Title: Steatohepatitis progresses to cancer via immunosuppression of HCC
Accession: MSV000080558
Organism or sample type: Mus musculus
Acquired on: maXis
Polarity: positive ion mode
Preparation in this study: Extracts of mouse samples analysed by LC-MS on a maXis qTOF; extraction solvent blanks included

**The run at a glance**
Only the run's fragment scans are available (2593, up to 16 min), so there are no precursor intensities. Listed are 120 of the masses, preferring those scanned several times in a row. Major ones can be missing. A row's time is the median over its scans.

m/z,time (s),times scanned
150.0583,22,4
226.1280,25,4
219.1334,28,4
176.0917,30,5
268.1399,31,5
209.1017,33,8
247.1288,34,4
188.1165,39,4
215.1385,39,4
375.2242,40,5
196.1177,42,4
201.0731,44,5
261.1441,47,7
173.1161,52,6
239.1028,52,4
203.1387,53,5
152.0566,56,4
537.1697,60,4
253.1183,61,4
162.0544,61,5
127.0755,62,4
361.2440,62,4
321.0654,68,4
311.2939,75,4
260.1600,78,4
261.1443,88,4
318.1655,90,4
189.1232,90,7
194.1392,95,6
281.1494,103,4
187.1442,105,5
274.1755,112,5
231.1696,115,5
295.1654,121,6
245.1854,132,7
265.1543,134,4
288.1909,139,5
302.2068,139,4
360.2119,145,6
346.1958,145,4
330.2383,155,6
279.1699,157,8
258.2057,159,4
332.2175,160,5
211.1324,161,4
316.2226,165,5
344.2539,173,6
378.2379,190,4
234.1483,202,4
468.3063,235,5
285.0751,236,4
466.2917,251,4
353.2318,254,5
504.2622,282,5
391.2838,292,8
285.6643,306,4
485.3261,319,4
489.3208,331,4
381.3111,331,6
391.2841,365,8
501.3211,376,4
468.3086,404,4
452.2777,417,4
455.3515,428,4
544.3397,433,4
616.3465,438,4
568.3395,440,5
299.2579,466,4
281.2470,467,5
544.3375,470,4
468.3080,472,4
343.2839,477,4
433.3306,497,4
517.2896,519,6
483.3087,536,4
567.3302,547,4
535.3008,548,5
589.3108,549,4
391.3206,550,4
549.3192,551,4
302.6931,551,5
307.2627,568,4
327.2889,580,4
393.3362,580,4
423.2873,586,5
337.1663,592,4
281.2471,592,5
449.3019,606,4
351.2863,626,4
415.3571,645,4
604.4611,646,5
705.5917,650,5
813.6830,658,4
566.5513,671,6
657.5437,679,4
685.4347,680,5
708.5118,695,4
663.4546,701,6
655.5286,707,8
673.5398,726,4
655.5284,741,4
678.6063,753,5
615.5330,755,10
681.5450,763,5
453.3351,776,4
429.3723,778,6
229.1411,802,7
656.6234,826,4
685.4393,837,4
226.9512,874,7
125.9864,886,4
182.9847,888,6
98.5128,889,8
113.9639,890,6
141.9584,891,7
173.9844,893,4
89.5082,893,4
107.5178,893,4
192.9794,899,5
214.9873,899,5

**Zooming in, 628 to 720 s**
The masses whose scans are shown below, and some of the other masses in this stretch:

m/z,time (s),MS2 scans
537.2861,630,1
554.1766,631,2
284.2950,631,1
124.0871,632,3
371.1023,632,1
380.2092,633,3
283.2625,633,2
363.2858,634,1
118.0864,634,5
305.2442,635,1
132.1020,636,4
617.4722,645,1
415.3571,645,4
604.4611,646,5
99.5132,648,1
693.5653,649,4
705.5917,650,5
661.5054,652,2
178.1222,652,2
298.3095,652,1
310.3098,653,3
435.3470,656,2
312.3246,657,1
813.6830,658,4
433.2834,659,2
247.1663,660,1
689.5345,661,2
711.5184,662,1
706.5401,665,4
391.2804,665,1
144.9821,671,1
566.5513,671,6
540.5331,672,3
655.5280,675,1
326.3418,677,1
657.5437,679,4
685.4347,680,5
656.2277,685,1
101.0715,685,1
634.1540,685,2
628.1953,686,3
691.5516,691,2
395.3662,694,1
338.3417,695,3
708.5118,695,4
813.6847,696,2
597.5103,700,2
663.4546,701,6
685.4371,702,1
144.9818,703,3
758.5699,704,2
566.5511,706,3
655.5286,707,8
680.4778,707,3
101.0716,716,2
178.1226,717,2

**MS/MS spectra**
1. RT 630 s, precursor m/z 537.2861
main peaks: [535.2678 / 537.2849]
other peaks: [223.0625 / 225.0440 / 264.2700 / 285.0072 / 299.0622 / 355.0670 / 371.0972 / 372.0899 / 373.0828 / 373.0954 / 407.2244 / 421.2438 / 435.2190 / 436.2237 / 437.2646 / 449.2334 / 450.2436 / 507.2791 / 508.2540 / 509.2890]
Best ion formula, uncertain: C33H37N4O3+.

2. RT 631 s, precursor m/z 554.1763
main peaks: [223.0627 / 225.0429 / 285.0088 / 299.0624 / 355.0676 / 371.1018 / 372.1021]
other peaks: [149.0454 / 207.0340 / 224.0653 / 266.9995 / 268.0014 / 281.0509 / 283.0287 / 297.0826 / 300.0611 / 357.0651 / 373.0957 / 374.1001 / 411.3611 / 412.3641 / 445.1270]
Reads as siloxane background ion. Confidence 0.95.

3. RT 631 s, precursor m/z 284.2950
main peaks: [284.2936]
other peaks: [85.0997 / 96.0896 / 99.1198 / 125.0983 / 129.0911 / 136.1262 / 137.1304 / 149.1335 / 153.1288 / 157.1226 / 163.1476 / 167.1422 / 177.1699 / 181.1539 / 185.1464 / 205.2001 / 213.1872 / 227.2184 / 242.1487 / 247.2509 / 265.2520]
Best ion formula, uncertain: C18H38NO+.

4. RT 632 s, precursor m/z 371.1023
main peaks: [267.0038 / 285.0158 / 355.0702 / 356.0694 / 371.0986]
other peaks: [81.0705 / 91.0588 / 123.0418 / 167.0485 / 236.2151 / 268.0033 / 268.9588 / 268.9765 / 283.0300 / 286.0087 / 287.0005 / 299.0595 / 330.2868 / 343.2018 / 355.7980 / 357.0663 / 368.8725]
Reads as siloxane background ion. Confidence 0.95.

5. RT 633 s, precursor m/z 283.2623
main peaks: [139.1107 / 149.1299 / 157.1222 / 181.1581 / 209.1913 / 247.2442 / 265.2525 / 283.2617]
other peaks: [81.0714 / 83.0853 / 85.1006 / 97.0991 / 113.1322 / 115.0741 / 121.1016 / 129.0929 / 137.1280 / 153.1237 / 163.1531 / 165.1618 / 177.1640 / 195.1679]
Ion formula C18H35O2+; adduct and structure open.

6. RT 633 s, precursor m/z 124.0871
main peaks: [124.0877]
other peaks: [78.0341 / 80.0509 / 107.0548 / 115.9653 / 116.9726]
C6H10N3+; most likely C6H9N3 as [M+H]+. No structure assigned.

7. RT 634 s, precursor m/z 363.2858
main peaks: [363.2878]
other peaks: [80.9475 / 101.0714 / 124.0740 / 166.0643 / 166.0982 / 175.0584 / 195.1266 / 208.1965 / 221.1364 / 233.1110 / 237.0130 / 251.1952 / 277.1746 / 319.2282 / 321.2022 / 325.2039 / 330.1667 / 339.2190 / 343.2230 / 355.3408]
Best ion formula, uncertain: C21H40NaO3+. This ion alone may not settle the call.

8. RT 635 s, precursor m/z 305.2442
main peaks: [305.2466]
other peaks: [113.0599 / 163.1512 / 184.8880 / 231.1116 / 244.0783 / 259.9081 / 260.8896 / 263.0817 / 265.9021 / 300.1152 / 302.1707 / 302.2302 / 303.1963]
Ion formula C18H34NaO2+; adduct and structure open. This ion alone may not settle the call.

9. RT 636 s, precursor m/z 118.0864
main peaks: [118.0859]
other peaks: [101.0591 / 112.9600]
Ion formula C5H12NO2+; adduct and structure open. A better scan would help confirm this.

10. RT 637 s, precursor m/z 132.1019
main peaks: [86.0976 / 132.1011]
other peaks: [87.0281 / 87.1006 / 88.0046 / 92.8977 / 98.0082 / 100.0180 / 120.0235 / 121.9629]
Ion formula C6H14NO2+; adduct and structure open. A better scan would help confirm this.

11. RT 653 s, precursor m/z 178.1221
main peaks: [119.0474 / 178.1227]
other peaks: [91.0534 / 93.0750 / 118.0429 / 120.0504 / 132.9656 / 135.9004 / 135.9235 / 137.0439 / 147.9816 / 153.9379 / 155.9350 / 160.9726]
Best ion formula, uncertain: C11H16NO+.

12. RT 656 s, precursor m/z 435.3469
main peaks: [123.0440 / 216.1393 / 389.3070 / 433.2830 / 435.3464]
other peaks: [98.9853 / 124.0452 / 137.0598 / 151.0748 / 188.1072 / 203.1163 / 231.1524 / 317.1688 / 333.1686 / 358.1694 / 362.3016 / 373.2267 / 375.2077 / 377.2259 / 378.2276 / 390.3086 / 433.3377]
Best ion formula, uncertain: C27H47O4+.

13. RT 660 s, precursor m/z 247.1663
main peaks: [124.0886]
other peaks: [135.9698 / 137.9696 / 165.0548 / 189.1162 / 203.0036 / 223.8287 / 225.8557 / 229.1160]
Best ion formula, uncertain: C12H19N6+. This ion alone may not settle the call. Much of the strong signal is not assigned to this ion.

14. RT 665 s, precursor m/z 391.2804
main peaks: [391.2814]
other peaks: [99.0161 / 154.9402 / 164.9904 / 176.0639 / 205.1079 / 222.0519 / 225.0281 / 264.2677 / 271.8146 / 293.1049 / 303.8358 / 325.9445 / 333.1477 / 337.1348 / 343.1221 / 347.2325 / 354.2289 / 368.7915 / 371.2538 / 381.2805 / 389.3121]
Best ion formula, uncertain: C22H40NaO4+. This ion alone may not settle the call.

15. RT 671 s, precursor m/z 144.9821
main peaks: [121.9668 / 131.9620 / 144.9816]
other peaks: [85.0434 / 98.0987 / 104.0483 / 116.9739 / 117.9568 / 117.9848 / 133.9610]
Reads as inorganic or metal-containing ion. Confidence 0.80.

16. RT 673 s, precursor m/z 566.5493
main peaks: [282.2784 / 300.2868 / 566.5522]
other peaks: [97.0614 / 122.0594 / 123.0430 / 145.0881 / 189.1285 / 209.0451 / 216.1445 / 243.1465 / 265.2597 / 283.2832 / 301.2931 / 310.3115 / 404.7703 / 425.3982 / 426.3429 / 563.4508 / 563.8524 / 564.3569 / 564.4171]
Best ion formula, uncertain: C36H72NO3+.

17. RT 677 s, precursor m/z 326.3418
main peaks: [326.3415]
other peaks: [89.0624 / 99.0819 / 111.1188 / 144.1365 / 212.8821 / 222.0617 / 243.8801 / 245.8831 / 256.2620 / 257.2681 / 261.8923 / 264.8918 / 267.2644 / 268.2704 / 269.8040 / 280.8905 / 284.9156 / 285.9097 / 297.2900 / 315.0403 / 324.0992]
Ion formula C21H44NO+; adduct and structure open.

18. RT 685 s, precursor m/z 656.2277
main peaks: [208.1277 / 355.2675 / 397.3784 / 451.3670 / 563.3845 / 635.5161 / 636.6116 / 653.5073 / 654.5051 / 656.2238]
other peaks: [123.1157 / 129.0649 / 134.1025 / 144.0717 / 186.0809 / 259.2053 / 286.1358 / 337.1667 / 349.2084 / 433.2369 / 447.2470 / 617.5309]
Not annotated.

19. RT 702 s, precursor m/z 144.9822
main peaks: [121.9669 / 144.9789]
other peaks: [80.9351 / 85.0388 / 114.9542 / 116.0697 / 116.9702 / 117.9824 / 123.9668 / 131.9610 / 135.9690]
Reads as inorganic or metal-containing ion. Confidence 0.80.

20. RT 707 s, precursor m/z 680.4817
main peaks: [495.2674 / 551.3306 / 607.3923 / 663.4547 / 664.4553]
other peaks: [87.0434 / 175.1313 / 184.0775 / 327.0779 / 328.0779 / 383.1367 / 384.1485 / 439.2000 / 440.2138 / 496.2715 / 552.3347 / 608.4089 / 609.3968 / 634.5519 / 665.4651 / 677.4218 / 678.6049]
[M+NH4]+ of C42H63O4P, probably Tris(2,4-di-tert-butylphenyl)phosphate, CC(C)(C)c1ccc(OP(=O)(Oc2ccc(C(C)(C)C)cc2C(C)(C)C)Oc2ccc(C(C)(C)C)cc2C(C)(C)C)c(C(C)(C)C)c1. Confidence 0.76.
Ranked candidates for C42H63O4P [M+NH4]+: Tris(2,4-di-tert-butylphenyl)phosphate, CC(C)(C)c1ccc(OP(=O)(Oc2ccc(C(C)(C)C)cc2C(C)(C)C)Oc2ccc(C(C)(C)C)cc2C(C)(C)C)c(C(C)(C)C)c1 (0.76); something else (0.24)
Peak assignments: 663.4547 C42H64O4P+; 607.3923 C38H56O4P+; 551.3306 C34H48O4P+; 495.2674 C30H40O4P+; 327.0779 C18H16O4P+

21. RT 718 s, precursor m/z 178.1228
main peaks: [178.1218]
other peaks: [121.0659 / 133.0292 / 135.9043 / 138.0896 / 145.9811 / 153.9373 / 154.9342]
Best ion formula, uncertain: C11H16NO+. A better scan would help confirm this.

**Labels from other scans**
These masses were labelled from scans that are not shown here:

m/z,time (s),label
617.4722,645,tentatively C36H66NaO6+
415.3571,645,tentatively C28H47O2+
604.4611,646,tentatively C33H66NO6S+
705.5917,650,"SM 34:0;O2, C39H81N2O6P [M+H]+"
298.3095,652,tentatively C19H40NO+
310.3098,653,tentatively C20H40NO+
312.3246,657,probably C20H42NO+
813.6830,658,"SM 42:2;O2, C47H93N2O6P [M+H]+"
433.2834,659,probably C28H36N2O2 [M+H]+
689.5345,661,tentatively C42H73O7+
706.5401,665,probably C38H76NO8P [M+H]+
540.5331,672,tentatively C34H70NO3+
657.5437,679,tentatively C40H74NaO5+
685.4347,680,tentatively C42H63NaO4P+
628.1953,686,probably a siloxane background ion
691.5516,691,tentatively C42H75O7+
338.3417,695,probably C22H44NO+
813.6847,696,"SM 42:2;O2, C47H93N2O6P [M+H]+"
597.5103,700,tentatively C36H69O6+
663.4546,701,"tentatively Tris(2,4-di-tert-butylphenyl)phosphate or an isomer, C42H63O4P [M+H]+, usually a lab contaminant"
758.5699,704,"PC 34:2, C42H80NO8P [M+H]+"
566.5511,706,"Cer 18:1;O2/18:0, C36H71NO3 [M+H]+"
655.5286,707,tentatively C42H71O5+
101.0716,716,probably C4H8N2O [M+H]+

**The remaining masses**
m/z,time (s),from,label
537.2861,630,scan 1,tentatively C33H37N4O3+
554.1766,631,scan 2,probably a siloxane background ion
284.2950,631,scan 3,tentatively C18H38NO+
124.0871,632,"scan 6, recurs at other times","probably C6H9N3 [M+H]+ (perhaps background, or a peak's tail)"
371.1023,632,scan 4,probably a siloxane background ion
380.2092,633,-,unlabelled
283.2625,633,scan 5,probably C18H35O2+
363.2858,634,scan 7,tentatively C21H40NaO3+
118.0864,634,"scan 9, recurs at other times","probably C5H12NO2+ (perhaps background, or a peak's tail)"
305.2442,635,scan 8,probably C18H34NaO2+
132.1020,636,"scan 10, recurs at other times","probably C6H14NO2+ (perhaps background, or a peak's tail)"
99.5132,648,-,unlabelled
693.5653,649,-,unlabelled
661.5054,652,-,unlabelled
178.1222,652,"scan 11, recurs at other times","tentatively C11H16NO+ (perhaps background, or a peak's tail)"
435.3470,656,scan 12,tentatively C27H47O4+
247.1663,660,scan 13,tentatively C12H19N6+ (the spectrum may be mixed)
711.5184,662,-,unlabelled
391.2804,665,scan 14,tentatively C22H40NaO4+
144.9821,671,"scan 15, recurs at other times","probably an inorganic or metal-containing ion (perhaps background, or a peak's tail)"
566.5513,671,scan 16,tentatively C36H72NO3+
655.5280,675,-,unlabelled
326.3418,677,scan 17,probably C21H44NO+
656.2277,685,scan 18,unlabelled
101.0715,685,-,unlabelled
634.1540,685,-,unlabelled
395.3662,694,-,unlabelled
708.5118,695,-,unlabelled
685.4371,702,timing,"probably [M+Na]+ of the molecule that gives 663.4546 (tentatively Tris(2,4-di-tert-butylphenyl)phosphate or an isomer), usually a lab contaminant"
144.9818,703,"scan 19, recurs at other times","probably an inorganic or metal-containing ion (perhaps background, or a peak's tail)"
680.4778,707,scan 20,"likely Tris(2,4-di-tert-butylphenyl)phosphate, C42H63O4P [M+NH4]+, usually a lab contaminant"
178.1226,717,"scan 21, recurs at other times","tentatively C11H16NO+ (perhaps background, or a peak's tail)"

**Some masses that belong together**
- At 701 s, 2 masses probably come from one molecule, tentatively Tris(2,4-di-tert-butylphenyl)phosphate or an isomer (C42H63O4P), usually a lab contaminant: 663.4546 [M+H]+ and 685.4371 [M+Na]+.